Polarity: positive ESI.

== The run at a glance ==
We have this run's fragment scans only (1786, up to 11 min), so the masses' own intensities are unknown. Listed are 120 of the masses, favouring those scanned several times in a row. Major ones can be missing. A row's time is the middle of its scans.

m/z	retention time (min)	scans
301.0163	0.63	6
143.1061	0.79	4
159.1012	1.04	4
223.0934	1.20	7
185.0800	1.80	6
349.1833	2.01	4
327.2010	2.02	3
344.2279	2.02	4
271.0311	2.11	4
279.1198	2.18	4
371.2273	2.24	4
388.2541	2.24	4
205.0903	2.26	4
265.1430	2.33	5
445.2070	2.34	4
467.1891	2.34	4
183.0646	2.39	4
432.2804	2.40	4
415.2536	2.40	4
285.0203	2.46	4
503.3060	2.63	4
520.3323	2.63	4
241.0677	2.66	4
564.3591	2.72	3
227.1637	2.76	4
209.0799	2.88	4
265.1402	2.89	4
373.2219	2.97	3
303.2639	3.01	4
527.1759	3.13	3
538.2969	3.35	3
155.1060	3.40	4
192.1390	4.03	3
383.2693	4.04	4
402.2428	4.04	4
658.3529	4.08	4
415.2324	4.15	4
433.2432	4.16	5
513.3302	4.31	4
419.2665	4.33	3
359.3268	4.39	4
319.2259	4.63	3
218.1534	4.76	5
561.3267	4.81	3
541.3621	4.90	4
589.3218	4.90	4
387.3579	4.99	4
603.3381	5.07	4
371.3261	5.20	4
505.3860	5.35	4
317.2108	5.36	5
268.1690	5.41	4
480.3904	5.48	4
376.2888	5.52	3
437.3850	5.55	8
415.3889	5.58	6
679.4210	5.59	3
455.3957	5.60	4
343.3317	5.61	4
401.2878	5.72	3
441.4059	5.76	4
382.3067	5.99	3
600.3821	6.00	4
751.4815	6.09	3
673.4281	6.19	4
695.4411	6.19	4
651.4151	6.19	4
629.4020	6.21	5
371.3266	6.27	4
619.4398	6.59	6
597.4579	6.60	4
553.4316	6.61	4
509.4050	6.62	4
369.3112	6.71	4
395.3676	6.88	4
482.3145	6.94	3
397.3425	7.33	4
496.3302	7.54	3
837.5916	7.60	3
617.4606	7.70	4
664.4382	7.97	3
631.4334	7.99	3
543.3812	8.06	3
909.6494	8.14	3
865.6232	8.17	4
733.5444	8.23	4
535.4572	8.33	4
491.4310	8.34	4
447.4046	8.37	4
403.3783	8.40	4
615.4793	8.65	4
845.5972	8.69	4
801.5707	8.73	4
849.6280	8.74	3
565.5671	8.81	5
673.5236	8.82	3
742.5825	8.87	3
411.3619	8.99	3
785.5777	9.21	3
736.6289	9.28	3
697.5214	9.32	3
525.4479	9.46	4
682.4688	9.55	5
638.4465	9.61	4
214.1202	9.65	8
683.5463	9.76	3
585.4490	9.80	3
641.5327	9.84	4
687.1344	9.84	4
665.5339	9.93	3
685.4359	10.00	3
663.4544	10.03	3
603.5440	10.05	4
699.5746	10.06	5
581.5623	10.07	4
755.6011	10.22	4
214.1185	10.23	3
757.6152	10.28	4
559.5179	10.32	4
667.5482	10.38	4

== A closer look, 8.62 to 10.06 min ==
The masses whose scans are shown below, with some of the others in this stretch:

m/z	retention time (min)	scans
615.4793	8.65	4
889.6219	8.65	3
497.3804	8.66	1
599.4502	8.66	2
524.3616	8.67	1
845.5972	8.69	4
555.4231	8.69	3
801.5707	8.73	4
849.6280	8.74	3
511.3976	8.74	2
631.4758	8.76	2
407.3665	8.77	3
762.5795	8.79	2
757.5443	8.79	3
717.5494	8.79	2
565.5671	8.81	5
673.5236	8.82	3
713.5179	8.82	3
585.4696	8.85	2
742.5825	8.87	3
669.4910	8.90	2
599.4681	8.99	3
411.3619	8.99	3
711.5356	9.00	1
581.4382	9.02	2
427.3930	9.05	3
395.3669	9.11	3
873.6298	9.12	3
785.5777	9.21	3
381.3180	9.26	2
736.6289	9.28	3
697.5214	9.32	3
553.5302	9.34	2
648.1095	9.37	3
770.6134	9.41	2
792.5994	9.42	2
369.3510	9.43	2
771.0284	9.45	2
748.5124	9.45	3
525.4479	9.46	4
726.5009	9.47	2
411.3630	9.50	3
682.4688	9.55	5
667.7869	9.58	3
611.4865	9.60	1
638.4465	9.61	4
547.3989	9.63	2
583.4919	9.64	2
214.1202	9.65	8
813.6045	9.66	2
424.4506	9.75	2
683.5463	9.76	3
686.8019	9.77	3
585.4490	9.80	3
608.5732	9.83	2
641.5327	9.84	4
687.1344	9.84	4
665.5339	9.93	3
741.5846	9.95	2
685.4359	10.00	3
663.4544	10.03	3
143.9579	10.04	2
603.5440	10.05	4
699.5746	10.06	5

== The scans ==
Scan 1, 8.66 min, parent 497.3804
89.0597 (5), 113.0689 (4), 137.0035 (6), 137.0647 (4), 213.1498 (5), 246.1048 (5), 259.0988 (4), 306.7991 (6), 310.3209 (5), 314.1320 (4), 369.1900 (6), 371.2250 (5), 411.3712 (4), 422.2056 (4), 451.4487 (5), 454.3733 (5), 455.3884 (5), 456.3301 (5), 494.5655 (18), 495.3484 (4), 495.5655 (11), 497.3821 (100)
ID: Precursor loses HNCO to 454.3733. Fragments with one fitting formula: 89.0597 C4H9O2+. Possible markers: 89.0597 (polyethylene glycol unit). No confident formula. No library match.

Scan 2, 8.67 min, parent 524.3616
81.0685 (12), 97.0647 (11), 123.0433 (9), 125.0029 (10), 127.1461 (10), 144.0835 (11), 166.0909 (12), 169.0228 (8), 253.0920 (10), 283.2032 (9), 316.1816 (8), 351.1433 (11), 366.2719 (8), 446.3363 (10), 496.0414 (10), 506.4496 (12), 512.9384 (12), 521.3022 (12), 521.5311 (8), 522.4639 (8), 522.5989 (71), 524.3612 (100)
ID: Fragments with one fitting formula: 169.0228 C6H5N2O4+, 123.0433 C7H7O2+, 97.0647 C6H9O+. No confident formula. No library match.

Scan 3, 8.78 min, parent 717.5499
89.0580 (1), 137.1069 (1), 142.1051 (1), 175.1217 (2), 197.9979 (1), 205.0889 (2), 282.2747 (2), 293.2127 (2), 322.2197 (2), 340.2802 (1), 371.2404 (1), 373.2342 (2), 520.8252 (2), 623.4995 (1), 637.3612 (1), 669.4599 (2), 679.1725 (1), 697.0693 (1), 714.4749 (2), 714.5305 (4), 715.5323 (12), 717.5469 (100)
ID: Best ion formula, uncertain: C40H77O10+. Another ion of the same compound would help confirm this.

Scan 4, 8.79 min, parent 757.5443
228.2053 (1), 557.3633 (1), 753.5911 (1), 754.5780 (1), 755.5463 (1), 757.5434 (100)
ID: Best ion formula, uncertain: C40H78NaO11+. Another ion of the same compound would help confirm this.

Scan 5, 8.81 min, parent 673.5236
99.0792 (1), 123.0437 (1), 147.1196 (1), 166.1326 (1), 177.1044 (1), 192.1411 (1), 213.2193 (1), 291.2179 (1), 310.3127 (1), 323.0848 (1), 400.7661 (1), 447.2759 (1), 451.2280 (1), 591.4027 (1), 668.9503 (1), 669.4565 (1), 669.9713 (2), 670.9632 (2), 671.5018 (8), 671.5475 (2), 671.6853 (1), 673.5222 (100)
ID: Fragments with one fitting formula: 166.1326 C9H16N3+, 123.0437 C7H7O2+. No confident formula. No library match.

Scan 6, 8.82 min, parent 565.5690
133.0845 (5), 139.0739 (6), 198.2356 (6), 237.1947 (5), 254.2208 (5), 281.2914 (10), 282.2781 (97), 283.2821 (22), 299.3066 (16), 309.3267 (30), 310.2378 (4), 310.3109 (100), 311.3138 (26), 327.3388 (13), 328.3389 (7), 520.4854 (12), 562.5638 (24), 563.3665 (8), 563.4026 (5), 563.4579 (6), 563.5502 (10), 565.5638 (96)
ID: The ion is C36H73N2O2+. This scan alone may not settle the call.

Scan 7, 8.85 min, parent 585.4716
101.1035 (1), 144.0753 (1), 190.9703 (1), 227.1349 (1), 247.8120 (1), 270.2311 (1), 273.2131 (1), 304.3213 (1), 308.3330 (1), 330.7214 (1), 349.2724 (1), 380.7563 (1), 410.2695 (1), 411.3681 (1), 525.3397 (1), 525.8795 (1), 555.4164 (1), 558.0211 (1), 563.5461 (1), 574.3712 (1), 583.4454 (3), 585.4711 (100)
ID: Fragments with one fitting formula: 144.0753 C5H10N3O2+. No confident formula. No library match.

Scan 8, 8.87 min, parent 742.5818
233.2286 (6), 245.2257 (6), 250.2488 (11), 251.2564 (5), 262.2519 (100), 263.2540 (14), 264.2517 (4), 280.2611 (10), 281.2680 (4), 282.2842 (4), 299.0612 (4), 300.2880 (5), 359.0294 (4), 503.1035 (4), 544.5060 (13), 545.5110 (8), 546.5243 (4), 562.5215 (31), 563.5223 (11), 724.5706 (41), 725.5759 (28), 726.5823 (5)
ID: C42H80NO9+; most likely C42H79NO9 as [M+H]+. No structure assigned. Class: Sphingolipids.
Peak assignments: m/z 245.2257 C18H29+ | m/z 262.2519 C18H32N+ | m/z 280.2611 C18H34NO+ | m/z 300.2880 C18H38NO2+ | m/z 544.5060 C36H66NO2+ | m/z 545.5110 C33H69O5+ | m/z 724.5706 C42H78NO8+ (H2O lost) | m/z 725.5759 C42H79NO8+•

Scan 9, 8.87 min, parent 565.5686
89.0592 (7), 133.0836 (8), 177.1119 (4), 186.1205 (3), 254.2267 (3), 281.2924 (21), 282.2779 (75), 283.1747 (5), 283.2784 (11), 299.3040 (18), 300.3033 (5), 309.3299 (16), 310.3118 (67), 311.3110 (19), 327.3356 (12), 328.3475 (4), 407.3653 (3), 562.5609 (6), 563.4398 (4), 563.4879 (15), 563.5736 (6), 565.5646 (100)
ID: The ion is C36H73N2O2+. This scan alone may not settle the call.

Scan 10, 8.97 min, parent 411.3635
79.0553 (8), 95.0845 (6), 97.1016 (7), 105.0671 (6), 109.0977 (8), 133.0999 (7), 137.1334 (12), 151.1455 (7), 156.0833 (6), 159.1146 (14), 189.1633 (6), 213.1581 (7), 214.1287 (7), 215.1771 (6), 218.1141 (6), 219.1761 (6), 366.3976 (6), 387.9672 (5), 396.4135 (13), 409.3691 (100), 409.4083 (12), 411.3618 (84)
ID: Best ion formula, uncertain: C29H47O+. This scan alone may not settle the call. Much of the strong signal is not assigned to this ion.

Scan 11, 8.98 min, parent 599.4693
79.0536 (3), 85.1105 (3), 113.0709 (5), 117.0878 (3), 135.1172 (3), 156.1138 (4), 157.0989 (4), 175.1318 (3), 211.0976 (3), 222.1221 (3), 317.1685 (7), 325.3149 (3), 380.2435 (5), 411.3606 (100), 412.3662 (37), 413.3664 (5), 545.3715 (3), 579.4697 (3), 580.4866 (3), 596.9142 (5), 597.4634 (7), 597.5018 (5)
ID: The ion is C38H63O5+. This scan alone may not settle the call.
Peak assignments: m/z 411.3606 C29H47O+

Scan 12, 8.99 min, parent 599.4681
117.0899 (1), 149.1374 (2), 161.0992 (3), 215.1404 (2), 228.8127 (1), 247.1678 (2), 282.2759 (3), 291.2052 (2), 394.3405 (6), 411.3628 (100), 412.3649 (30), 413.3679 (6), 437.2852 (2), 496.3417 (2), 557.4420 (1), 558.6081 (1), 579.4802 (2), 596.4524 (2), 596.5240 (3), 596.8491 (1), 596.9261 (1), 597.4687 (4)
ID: The ion is C38H63O5+. This scan alone may not settle the call.

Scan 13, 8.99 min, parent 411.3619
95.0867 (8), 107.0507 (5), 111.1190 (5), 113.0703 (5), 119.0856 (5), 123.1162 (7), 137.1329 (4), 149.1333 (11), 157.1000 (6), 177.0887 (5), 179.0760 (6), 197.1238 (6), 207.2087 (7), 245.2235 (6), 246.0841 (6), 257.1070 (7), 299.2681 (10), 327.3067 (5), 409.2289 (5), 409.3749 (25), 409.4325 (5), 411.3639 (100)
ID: Fragments with one fitting formula: 157.1000 C12H13+, 123.1162 C9H15+, 119.0856 C9H11+, 113.0703 C5H9N2O+. No confident formula. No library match.

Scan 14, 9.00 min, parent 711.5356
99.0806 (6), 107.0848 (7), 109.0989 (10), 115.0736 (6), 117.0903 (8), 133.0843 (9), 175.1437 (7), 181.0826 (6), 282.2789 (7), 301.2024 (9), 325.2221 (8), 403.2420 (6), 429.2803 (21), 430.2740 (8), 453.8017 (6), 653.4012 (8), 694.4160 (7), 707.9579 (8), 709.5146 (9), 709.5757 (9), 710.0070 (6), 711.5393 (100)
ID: Fragments with one fitting formula: 117.0903 C6H13O2+, 107.0848 C8H11+, 99.0806 C6H11O+. No confident formula. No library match.

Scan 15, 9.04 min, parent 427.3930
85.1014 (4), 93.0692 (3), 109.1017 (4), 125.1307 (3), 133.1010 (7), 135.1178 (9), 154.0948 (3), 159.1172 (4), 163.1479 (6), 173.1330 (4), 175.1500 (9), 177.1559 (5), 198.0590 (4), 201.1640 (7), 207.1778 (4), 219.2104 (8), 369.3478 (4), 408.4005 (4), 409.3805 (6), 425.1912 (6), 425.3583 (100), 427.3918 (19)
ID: Best ion formula, uncertain: C30H51O+. Much of the strong signal is not assigned to this ion.

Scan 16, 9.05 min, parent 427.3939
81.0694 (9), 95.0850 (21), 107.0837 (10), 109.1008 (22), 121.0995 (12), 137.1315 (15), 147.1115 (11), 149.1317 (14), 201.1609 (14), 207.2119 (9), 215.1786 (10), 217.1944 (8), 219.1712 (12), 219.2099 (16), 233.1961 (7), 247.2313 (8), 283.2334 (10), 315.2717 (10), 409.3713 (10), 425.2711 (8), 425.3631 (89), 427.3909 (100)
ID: Best ion formula, uncertain: C30H51O+.

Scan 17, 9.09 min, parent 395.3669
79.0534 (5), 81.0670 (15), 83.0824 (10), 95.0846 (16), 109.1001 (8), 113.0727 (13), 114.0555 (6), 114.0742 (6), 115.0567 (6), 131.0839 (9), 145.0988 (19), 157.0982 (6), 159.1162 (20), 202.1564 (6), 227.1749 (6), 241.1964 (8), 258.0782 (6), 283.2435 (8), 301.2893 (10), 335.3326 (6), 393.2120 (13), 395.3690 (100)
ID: Fragments with one fitting formula: 159.1162 C12H15+, 109.1001 C8H13+, 95.0846 C7H11+, 79.0534 C6H7+. No confident formula. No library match.

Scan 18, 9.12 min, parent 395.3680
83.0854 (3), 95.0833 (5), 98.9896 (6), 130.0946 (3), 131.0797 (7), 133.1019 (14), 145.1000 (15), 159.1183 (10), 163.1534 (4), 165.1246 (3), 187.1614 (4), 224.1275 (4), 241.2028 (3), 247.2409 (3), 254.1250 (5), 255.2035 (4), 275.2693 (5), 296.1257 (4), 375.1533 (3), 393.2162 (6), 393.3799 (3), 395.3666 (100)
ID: The ion is C29H47+. This scan alone may not settle the call.

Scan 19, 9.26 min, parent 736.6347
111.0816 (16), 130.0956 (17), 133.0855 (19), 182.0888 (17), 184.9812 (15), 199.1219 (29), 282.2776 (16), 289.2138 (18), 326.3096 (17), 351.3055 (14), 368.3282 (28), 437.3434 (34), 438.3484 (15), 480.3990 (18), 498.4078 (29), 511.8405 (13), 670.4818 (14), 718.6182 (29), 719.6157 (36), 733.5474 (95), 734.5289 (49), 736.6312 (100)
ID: Precursor loses H2O to 718.6182. Fragments with one fitting formula: 133.0855 C6H13O3+. Possible markers: 133.0855 (polyethylene glycol unit). No confident formula. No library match.

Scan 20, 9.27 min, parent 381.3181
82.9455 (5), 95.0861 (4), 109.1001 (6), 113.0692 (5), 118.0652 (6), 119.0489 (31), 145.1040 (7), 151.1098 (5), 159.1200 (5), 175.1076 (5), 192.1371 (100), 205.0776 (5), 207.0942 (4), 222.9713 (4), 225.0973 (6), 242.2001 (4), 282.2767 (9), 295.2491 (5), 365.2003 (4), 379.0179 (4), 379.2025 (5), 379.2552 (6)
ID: Fragments with one fitting formula: 118.0652 C8H8N+, 109.1001 C8H13+. No confident formula. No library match.

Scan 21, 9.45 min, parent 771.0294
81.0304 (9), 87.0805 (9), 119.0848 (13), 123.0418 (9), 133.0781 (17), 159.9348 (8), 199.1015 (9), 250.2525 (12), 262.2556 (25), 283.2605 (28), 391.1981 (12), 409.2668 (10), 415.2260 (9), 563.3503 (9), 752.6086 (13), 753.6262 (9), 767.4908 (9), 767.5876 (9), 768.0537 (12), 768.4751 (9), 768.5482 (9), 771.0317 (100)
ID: Fragments with one fitting formula: 119.0848 C9H11+, 87.0805 C5H11O+. No confident formula. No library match.

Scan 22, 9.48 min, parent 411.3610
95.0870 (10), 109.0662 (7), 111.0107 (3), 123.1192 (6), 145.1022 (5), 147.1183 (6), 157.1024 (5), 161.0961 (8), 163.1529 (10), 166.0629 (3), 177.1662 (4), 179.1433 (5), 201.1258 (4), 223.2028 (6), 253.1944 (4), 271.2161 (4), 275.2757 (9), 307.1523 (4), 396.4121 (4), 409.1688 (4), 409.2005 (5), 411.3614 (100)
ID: Best ion formula, uncertain: C29H47O+. This scan alone may not settle the call.

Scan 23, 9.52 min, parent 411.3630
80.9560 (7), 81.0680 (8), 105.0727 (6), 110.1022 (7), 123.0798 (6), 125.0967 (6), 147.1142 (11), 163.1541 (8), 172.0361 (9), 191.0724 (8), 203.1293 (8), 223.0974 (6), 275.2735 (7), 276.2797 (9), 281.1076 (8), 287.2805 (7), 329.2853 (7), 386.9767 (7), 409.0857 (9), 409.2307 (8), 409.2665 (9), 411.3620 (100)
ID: Best ion formula, uncertain: C29H47O+. This scan alone may not settle the call.

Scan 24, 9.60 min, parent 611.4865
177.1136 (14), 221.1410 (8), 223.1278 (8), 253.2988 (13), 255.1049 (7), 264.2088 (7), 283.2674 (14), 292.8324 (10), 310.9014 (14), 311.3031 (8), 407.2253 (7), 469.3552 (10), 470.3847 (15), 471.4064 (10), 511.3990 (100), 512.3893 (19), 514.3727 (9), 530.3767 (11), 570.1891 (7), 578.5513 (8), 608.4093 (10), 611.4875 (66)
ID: No confident formula. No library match.

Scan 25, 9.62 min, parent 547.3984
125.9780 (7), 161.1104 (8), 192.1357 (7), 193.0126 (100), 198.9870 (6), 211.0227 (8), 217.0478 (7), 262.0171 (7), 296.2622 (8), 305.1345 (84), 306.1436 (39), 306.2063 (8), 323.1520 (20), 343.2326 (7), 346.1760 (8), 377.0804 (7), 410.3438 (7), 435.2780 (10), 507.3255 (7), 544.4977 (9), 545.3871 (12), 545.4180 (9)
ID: C33H55O6+; most likely C33H54O6 as [M+H]+. No structure assigned.
Peak assignments: m/z 193.0126 C9H5O5+ | m/z 211.0227 C9H7O6+ | m/z 217.0478 C12H9O4+ | m/z 306.1436 C17H22O5+•

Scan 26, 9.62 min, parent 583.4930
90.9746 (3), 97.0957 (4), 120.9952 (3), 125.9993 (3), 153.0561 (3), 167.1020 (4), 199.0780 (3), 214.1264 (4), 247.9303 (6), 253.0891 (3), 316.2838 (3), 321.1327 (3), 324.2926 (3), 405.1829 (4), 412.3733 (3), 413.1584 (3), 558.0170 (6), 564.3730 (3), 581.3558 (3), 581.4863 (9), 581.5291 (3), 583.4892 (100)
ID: Best ion formula, uncertain: C33H68NaO6+. Another ion of the same compound would help confirm this.

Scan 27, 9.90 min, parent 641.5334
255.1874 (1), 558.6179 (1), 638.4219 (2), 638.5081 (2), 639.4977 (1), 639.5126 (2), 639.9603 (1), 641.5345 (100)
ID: Likely inorganic or metal-containing ion.

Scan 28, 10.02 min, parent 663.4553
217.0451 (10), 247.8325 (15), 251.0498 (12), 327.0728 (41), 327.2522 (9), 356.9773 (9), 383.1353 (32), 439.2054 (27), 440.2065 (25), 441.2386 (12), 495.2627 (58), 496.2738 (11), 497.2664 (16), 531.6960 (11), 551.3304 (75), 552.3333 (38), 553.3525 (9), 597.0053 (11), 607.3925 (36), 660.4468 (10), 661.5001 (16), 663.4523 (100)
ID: The ion is C42H64O4P+.

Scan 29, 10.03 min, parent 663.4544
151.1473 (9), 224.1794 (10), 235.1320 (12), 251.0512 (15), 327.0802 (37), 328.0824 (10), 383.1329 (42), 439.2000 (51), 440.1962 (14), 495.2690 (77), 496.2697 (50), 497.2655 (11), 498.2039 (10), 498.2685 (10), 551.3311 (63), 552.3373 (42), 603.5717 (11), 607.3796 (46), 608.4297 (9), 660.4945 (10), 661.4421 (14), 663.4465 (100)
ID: The ion is C42H64O4P+.

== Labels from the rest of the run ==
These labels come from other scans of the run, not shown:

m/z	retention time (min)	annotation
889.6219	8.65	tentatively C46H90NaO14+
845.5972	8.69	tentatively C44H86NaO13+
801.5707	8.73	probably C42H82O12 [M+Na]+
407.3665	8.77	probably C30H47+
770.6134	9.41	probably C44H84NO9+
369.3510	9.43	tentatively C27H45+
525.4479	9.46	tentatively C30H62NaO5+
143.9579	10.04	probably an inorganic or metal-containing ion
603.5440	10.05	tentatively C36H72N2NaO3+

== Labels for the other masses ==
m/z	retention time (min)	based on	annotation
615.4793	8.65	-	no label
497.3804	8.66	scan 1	no label
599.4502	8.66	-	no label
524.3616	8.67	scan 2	no label
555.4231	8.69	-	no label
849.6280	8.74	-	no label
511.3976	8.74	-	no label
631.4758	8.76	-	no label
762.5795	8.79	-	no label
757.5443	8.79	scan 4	tentatively C40H78NaO11+
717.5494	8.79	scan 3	tentatively C40H77O10+
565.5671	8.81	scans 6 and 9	probably C36H73N2O2+
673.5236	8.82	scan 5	no label
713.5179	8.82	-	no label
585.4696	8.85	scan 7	no label
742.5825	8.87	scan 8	probably C42H79NO9 [M+H]+
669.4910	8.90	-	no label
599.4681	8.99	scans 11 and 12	probably C38H63O5+
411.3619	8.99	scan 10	tentatively C29H47O+ (the spectrum may be mixed)
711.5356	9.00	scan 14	no label
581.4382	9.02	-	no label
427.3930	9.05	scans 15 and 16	tentatively C30H51O+ (the spectrum may be mixed)
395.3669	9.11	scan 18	probably C29H47+
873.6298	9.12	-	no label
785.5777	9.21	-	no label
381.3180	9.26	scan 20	no label
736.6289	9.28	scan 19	no label
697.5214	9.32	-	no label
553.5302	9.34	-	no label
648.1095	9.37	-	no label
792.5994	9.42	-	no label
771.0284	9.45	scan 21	no label
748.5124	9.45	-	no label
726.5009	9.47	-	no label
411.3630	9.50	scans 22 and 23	tentatively C29H47O+
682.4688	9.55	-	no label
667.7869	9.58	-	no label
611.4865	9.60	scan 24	no label
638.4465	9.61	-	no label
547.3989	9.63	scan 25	probably C33H54O6 [M+H]+
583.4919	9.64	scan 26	tentatively C33H68NaO6+
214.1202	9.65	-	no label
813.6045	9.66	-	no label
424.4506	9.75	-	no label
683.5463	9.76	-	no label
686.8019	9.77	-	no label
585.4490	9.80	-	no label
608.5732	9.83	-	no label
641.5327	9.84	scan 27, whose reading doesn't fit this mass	no label
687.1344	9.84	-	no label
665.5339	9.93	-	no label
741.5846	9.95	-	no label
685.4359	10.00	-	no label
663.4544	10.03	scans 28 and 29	probably C42H64O4P+
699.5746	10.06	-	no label